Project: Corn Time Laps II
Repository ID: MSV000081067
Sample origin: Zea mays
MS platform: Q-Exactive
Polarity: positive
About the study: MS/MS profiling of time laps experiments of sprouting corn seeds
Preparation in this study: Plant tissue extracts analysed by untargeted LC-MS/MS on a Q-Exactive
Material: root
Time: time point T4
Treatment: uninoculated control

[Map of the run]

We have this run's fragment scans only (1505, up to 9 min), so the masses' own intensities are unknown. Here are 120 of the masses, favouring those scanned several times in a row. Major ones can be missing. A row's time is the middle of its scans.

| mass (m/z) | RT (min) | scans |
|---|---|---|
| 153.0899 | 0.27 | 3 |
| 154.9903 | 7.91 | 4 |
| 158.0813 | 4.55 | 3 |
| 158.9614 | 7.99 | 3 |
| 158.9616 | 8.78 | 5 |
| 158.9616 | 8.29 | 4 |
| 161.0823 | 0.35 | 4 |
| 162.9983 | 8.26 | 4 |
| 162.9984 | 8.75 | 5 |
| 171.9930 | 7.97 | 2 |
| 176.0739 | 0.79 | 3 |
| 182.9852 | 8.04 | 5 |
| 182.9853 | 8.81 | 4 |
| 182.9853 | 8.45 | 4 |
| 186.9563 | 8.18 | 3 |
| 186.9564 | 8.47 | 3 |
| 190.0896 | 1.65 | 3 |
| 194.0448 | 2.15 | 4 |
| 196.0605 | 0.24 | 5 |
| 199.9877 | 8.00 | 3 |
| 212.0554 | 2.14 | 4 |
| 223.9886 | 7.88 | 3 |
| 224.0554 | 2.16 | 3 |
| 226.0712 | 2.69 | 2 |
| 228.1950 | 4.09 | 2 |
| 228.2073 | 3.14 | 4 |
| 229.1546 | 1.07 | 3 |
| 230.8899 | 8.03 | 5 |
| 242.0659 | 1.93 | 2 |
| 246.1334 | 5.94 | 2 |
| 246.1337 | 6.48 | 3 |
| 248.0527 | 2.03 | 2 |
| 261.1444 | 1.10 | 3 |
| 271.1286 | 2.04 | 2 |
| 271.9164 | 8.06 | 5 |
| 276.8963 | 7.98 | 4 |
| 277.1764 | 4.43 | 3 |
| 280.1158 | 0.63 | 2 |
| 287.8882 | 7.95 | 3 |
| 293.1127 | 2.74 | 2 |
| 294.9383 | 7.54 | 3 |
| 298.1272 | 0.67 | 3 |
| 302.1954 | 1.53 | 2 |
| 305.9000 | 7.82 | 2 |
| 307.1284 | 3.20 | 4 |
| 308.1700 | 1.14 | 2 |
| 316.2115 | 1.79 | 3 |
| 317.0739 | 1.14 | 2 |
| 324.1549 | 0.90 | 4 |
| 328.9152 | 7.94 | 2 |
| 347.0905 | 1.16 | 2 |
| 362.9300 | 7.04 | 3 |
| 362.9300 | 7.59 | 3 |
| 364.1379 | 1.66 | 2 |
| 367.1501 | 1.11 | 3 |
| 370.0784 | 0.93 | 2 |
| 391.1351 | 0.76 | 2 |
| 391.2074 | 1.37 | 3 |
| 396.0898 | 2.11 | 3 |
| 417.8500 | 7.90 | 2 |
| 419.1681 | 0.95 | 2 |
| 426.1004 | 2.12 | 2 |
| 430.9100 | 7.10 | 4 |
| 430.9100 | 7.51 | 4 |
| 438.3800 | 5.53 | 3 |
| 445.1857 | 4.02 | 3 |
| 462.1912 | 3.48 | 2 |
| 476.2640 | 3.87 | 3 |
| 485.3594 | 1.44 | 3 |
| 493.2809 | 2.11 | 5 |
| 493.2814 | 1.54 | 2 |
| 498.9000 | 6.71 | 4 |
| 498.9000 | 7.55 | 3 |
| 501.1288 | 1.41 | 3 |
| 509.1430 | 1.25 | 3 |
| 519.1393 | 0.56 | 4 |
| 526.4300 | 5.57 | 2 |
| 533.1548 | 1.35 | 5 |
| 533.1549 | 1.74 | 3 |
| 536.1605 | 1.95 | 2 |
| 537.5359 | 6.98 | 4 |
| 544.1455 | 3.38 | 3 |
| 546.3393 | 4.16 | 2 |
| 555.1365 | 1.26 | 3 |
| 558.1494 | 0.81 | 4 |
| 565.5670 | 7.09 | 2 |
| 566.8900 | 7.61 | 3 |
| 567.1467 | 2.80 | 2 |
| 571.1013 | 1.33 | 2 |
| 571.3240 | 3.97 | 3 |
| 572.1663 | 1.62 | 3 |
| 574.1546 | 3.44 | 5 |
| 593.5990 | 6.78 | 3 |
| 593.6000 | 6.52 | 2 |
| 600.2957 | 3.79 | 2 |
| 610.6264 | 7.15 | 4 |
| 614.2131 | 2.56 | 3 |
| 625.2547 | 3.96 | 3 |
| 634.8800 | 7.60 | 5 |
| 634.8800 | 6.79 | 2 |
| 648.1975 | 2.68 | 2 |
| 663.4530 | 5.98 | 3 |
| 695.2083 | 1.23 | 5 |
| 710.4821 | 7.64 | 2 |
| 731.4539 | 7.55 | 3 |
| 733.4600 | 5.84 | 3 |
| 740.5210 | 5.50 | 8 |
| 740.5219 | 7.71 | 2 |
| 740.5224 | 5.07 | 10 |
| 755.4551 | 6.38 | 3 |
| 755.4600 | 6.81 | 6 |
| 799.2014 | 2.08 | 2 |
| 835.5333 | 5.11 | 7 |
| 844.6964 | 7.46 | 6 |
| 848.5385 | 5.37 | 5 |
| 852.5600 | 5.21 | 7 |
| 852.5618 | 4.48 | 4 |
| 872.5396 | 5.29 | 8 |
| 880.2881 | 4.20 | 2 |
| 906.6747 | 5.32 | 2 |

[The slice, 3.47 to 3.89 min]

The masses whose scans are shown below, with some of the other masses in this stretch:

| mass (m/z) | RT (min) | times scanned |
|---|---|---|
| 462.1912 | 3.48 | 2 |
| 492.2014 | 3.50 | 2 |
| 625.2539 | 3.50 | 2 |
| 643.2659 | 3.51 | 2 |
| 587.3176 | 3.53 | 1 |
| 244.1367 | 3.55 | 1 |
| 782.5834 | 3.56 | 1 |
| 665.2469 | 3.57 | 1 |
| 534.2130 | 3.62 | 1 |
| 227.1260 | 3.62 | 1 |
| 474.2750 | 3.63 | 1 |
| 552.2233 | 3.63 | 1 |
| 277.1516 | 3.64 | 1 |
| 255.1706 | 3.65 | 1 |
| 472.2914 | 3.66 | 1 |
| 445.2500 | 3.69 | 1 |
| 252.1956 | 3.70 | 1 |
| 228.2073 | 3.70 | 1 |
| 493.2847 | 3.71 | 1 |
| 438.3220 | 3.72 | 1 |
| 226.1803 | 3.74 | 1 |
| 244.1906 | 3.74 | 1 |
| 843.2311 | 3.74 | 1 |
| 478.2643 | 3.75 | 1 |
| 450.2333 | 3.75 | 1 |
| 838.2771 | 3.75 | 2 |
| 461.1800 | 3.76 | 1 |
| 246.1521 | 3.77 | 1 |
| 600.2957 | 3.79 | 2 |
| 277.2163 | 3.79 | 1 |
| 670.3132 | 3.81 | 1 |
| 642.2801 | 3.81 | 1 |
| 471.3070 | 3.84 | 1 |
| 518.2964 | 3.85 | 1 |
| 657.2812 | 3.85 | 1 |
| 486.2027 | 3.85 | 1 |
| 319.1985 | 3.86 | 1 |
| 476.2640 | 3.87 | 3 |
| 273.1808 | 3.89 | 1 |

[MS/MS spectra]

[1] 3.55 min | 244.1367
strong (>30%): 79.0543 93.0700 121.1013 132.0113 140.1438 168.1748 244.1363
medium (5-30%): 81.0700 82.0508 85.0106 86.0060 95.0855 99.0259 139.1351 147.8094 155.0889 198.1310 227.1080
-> Ion C12H22NO2S+, likely [M+H]+ of C12H21NO2S; structure open. Class: Carboxylic acids and derivatives.
Fragment ions: m/z 79.0543 C6H7+; m/z 81.0700 C6H9+; m/z 85.0106 C4H5S+; m/z 86.0060 C3H4NS+; m/z 93.0700 C7H9+; m/z 95.0855 C7H11+; m/z 99.0259 C5H7S+; m/z 121.1013 C9H13+; m/z 132.0113 C4H6NO2S+; m/z 140.1438 C9H18N+; m/z 155.0889 C9H15S+ (C3H7NO2 lost); m/z 168.1748 C11H22N+ (CO2S lost); m/z 198.1310 C11H20NS+ (CH2O2 lost); m/z 244.1363 C12H22NO2S+ (precursor)
Possible structures for C12H21NO2S [M+H]+ (probability): CCCCCC=CCC1NC(C(=O)O)CS1 (in silico): 0.17; CC(C)=CCCC(C)C1NC(C(=O)O)CS1: 0.04; none of these: 0.79

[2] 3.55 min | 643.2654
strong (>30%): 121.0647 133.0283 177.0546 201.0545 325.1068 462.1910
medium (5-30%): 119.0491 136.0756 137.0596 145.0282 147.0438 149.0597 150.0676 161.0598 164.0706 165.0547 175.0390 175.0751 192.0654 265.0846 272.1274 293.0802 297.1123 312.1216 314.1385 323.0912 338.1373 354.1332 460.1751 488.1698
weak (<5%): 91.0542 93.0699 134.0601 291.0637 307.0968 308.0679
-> [M+H]+ of C36H38N2O9; best candidate, uncertain: Cannabisin E, COc1cc(C(O)C(Oc2ccc(C=CC(=O)NCCc3ccc(O)cc3)cc2OC)C(=O)NCCc2ccc(O)cc2)ccc1O.
Fragment ions: m/z 91.0542 C7H7+; m/z 93.0699 C7H9+; m/z 119.0491 C8H7O+; m/z 121.0647 C8H9O+; m/z 133.0283 C8H5O2+; m/z 134.0601 C8H8NO+; m/z 136.0756 C8H10NO+; m/z 137.0596 C8H9O2+; m/z 145.0282 C9H5O2+; m/z 147.0438 C9H7O2+; m/z 149.0597 C9H9O2+; m/z 161.0598 C10H9O2+; m/z 164.0706 C9H10NO2+; m/z 165.0547 C9H9O3+; m/z 175.0390 C10H7O3+; m/z 175.0751 C11H11O2+; m/z 177.0546 C10H9O3+; m/z 192.0654 C10H10NO3+; m/z 201.0545 C12H9O3+; m/z 265.0846 C17H13O3+; m/z 272.1274 C16H18NO3+; m/z 291.0637 C18H11O4+; m/z 293.0802 C18H13O4+; m/z 297.1123 C18H17O4+; m/z 307.0968 C19H15O4+; m/z 312.1216 C18H18NO4+; m/z 314.1385 C18H20NO4+; m/z 323.0912 C19H15O5+; m/z 325.1068 C19H17O5+; m/z 338.1373 C20H20NO4+; m/z 354.1332 C20H20NO5+; m/z 460.1751 C27H26NO6+; m/z 462.1910 C27H28NO6+; m/z 488.1698 C28H26NO7+
Possible structures for C36H38N2O9 [M+H]+ (probability): Cannabisin E, COc1cc(C(O)C(Oc2ccc(C=CC(=O)NCCc3ccc(O)cc3)cc2OC)C(=O)NCCc2ccc(O)cc2)ccc1O: 0.59; COc1cc(C=CC(=O)NCCc2ccc(O)cc2)cc(OC(C(=O)NCCc2ccc(O)cc2)C(O)c2ccc(O)c(OC)c2)c1: 0.11; none of these: 0.30

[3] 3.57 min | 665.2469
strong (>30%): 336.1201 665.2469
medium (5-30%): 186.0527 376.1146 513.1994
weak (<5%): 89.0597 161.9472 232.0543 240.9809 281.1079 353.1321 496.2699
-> Comes out with scan 2, and the two masses fit one molecule, C36H38N2O9, as [M+H]+ there and [M+Na]+ here. So this ion is probably C36H38N2NaO9+.
Fragment ions: m/z 186.0527 C9H9NNaO2+; m/z 281.1079 C20H13N2+; m/z 336.1201 C18H19NNaO4+; m/z 376.1146 C20H19NNaO5+; m/z 665.2469 C36H38N2NaO9+ (precursor)
Possible structures for C36H38N2O9 [M+Na]+ (probability): Cannabisin E, COc1cc(C(O)C(Oc2ccc(C=CC(=O)NCCc3ccc(O)cc3)cc2OC)C(=O)NCCc2ccc(O)cc2)ccc1O: 0.18; COc1cc(C=CC(=O)NCCc2ccc(O)cc2)cc(OC(C(=O)NCCc2ccc(O)cc2)C(O)c2ccc(O)c(OC)c2)c1: 0.10; none of these: 0.72

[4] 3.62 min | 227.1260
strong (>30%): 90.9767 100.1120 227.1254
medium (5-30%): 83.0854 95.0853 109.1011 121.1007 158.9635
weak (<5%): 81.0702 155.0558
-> By mass alone: 121.1007 C9H13+, 109.1011 C8H13+, 95.0853 C7H11+, 83.0854 C6H11+.

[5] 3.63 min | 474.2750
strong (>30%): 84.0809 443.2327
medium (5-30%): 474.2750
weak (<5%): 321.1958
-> Ion formula probably C29H36N3O3+.
Fragment ions: m/z 84.0809 C5H10N+; m/z 321.1958 C21H25N2O+; m/z 443.2327 C28H31N2O3+ (CH5N lost); m/z 474.2750 C29H36N3O3+ (precursor)

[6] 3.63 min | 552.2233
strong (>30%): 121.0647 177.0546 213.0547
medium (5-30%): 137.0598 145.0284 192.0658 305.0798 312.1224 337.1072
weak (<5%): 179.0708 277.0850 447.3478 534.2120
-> Composition C30H34NO9+; not identified further. Another ion of the same compound would help confirm this.
Fragment ions: m/z 121.0647 C8H9O+; m/z 137.0598 C8H9O2+; m/z 145.0284 C9H5O2+; m/z 177.0546 C10H9O3+; m/z 192.0658 C10H10NO3+; m/z 213.0547 C13H9O3+; m/z 305.0798 C19H13O4+; m/z 312.1224 C18H18NO4+; m/z 337.1072 C20H17O5+

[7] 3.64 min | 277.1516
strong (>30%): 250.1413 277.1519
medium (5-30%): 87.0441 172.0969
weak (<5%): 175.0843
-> Mass differences fit HCN to 250.1413. By mass alone: 87.0441 C4H7O2+.

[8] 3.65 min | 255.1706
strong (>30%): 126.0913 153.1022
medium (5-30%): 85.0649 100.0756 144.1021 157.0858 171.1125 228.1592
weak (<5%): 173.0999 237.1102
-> Candidate ion formulas, none certain: C13H23N2O3+ 0.90. If right, neutral C13H22N2O3, [M+H]+. Assuming C13H23N2O3+: fragments: 228.1592 C12H22NO3+, 171.1125 C8H15N2O2+, 157.0858 C8H13O3+, 153.1022 C8H13N2O+, 144.1021 C7H14NO2+, 126.0913 C7H12NO+, 100.0756 C5H10NO+, 85.0649 C5H9O+.

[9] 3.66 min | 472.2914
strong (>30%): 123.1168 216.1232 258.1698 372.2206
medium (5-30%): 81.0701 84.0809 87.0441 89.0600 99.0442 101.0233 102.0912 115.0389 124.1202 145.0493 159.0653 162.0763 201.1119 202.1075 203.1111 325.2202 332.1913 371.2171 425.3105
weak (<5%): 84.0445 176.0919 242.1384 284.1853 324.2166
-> By mass alone: 123.1168 C9H15+, 115.0389 C5H7O3+, 101.0233 C4H5O3+, 99.0442 C5H7O2+, 89.0600 C4H9O2+, 87.0441 C4H7O2+, 84.0809 C5H10N+, 81.0701 C6H9+.

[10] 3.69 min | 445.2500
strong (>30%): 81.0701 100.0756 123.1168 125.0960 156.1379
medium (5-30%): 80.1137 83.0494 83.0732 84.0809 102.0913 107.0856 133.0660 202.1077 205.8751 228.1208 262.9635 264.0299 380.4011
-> By mass alone: 123.1168 C9H15+, 107.0856 C8H11+, 84.0809 C5H10N+, 83.0494 C5H7O+, 81.0701 C6H9+.

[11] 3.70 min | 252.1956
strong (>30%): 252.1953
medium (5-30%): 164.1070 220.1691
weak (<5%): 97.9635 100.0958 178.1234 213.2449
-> Composition C15H26NO2+; not identified further.
Fragment ions: m/z 164.1070 C10H14NO+ (C5H12O lost); m/z 178.1234 C11H16NO+ (C4H10O lost); m/z 220.1691 C14H22NO+ (CH4O lost); m/z 252.1953 C15H26NO2+ (precursor)

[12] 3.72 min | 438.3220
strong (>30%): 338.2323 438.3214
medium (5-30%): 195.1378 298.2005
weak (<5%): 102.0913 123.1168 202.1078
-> Formula only (level 4): ion C25H44NO5+; adduct uncertain.
Fragment ions: m/z 123.1168 C9H15+; m/z 195.1378 C12H19O2+; m/z 298.2005 C16H28NO4+; m/z 338.2323 C19H32NO4+; m/z 438.3214 C25H44NO5+ (precursor)

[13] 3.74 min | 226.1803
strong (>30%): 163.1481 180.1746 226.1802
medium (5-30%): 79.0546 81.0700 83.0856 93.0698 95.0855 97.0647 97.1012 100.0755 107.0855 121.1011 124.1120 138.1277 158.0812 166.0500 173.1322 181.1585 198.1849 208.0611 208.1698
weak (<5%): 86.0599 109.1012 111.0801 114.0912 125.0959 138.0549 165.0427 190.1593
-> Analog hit: Brassylic acid | O=C(O)CCCCCCCCCCCC(=O)O | [M+H-H2O]+ | delta -0.9840 | +HN -O. Ion formula C13H24NO2+. The scaffold is a hypothesis.
Fragment ions: m/z 79.0546 C6H7+; m/z 81.0700 C6H9+; m/z 83.0856 C6H11+; m/z 93.0698 C7H9+; m/z 95.0855 C7H11+; m/z 97.0647 C6H9O+; m/z 97.1012 C7H13+; m/z 100.0755 C5H10NO+; m/z 107.0855 C8H11+; m/z 109.1012 C8H13+; m/z 111.0801 C7H11O+; m/z 114.0912 C6H12NO+; m/z 121.1011 C9H13+; m/z 124.1120 C8H14N+; m/z 125.0959 C8H13O+; m/z 138.1277 C9H16N+ (C4H8O2 lost); m/z 163.1481 C12H19+ (CH5NO2 lost); m/z 173.1322 C13H17+ (2 H2O + NH3 lost); m/z 180.1746 C12H22N+ (CH2O2 lost); m/z 181.1585 C12H21O+ (CH3NO lost); m/z 190.1593 C13H20N+ (2 H2O lost); m/z 208.1698 C13H22NO+ (H2O lost); m/z 226.1802 C13H24NO2+ (precursor)

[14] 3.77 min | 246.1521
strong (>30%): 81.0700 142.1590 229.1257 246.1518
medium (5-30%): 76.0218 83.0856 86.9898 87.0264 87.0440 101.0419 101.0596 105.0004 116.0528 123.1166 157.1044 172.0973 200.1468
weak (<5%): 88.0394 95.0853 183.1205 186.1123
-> [M+H]+ of C12H23NO2S; best candidate, uncertain: 2-octyl-1,3-thiazolidine-4-carboxylic acid, CCCCCCCCC1NC(C(=O)O)CS1.
Fragment ions: m/z 76.0218 C2H6NS+; m/z 81.0700 C6H9+; m/z 83.0856 C6H11+; m/z 86.9898 C3H3OS+; m/z 87.0264 C4H7S+; m/z 87.0440 C4H7O2+; m/z 88.0394 C3H6NO2+; m/z 101.0419 C5H9S+; m/z 101.0596 C5H9O2+; m/z 105.0004 C3H5O2S+; m/z 116.0528 C5H10NS+; m/z 123.1166 C9H15+; m/z 142.1590 C9H20N+; m/z 157.1044 C9H17S+ (C3H7NO2 lost); m/z 183.1205 C11H19S+ (CH5NO2 lost); m/z 200.1468 C11H22NS+ (CH2O2 lost); m/z 229.1257 C12H21O2S+ (NH3 lost); m/z 246.1518 C12H24NO2S+ (precursor)
Possible structures for C12H23NO2S [M+H]+ (probability): 2-octyl-1,3-thiazolidine-4-carboxylic acid, CCCCCCCCC1NC(C(=O)O)CS1: 0.64; none of these: 0.36

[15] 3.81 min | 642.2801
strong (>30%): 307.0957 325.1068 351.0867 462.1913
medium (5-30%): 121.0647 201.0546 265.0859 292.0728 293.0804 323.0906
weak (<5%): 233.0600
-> Composition C36H40N3O8+; not identified further.
Fragment ions: m/z 121.0647 C8H9O+; m/z 201.0546 C12H9O3+; m/z 265.0859 C17H13O3+; m/z 292.0728 C16H10N3O3+; m/z 293.0804 C18H13O4+; m/z 307.0957 C19H15O4+; m/z 323.0906 C19H15O5+; m/z 325.1068 C19H17O5+; m/z 351.0867 C20H15O6+; m/z 462.1913 C27H28NO6+

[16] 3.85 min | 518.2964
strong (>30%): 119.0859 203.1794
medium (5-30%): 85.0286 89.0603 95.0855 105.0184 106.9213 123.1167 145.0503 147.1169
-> Ion formula probably C25H44NO10+.
Fragment ions: m/z 85.0286 C4H5O2+; m/z 89.0603 C4H9O2+; m/z 95.0855 C7H11+; m/z 105.0184 C3H5O4+; m/z 119.0859 C9H11+; m/z 123.1167 C9H15+; m/z 145.0503 C6H9O4+; m/z 147.1169 C11H15+; m/z 203.1794 C15H23+

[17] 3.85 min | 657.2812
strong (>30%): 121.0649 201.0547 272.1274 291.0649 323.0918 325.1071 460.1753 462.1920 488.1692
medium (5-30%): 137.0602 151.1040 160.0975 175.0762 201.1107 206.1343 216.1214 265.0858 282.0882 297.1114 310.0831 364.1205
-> By mass alone: 160.0975 C7H14NO3+, 121.0649 C8H9O+.

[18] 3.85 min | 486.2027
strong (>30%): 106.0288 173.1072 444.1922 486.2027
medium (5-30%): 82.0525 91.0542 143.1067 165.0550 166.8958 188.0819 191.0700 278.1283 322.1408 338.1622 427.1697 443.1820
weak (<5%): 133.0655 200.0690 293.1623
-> Composition C28H28N3O5+; not identified further.
Fragment ions: m/z 91.0542 C7H7+; m/z 106.0288 C6H4NO+; m/z 133.0655 C9H9O+; m/z 143.1067 C8H15O2+; m/z 165.0550 C9H9O3+; m/z 173.1072 C11H13N2+; m/z 188.0819 C10H10N3O+; m/z 191.0700 C11H11O3+; m/z 278.1283 C17H16N3O+; m/z 322.1408 C15H20N3O5+; m/z 338.1622 C20H22N2O3+•; m/z 444.1922 C26H26N3O4+ (C2H2O lost); m/z 486.2027 C28H28N3O5+ (precursor)

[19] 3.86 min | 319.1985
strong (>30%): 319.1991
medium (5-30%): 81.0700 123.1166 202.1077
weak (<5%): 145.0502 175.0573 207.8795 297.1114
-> Ion formula probably C16H28N2NaO3+. Another ion of the same compound would help confirm this.
Fragment ions: m/z 81.0700 C6H9+; m/z 123.1166 C9H15+; m/z 145.0502 C7H8NNaO+•; m/z 202.1077 C10H15N2NaO+•; m/z 319.1991 C16H28N2NaO3+ (precursor)

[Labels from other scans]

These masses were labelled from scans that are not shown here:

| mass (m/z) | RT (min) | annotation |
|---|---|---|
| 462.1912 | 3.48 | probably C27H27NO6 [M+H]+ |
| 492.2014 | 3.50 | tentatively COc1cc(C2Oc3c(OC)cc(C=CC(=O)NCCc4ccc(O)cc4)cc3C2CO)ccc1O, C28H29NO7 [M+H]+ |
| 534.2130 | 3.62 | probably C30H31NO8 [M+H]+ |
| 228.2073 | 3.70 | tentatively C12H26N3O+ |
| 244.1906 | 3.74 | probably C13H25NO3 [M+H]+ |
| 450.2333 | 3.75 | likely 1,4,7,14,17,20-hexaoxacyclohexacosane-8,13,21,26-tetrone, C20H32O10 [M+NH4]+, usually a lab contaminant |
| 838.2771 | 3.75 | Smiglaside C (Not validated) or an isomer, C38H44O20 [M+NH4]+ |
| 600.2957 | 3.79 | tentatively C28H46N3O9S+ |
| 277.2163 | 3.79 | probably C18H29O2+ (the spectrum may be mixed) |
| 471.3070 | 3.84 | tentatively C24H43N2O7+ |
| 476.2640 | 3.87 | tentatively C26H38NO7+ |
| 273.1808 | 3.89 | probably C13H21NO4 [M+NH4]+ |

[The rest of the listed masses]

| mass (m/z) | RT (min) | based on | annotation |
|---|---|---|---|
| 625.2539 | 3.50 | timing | probably [M+H-H2O]+ of the molecule that gives 643.2659 (tentatively Cannabisin E) |
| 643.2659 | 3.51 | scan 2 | tentatively Cannabisin E, C36H38N2O9 [M+H]+ |
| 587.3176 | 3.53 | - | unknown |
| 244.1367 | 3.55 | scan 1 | probably C12H21NO2S [M+H]+ |
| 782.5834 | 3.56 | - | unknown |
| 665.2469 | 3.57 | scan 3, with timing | probably [M+Na]+ of the molecule that gives 643.2659 (tentatively Cannabisin E) |
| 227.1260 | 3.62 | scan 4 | unknown |
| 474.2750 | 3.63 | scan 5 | tentatively C29H36N3O3+ |
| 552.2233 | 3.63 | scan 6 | probably C30H34NO9+ |
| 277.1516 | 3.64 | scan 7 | unknown |
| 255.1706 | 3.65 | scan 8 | unknown |
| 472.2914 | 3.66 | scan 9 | unknown |
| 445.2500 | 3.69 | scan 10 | unknown |
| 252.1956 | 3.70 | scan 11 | C15H26NO2+ |
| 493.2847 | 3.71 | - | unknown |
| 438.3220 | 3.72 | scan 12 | C25H44NO5+ |
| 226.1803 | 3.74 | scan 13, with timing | probably [M+H-H2O]+ of the molecule that gives 244.1906 (C13H25NO3) |
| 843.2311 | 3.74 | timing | probably [M+Na]+ of the molecule that gives 838.2771 (Smiglaside C (Not validated) or an isomer) |
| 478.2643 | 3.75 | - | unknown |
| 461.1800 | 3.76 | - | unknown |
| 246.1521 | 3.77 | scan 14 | tentatively 2-octyl-1,3-thiazolidine-4-carboxylic acid, C12H23NO2S [M+H]+ |
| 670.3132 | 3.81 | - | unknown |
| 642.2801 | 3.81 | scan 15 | C36H40N3O8+ |
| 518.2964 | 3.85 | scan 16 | tentatively C25H44NO10+ |
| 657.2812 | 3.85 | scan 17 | unknown |
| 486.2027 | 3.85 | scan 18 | C28H28N3O5+ |
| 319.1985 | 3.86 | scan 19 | tentatively C16H28N2NaO3+ |

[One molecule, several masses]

- At 3.51 min, 3 masses probably come from one molecule, tentatively Cannabisin E (C36H38N2O9): 643.2659 [M+H]+, 665.2469 [M+Na]+ and 625.2539 [M+H-H2O]+.
- At 3.74 min, 2 masses probably come from one molecule, C13H25NO3: 244.1906 [M+H]+ and 226.1803 [M+H-H2O]+.
- At 3.75 min, 2 masses probably come from one molecule, Smiglaside C (Not validated) or an isomer (C38H44O20): 838.2771 [M+NH4]+ and 843.2311 [M+Na]+.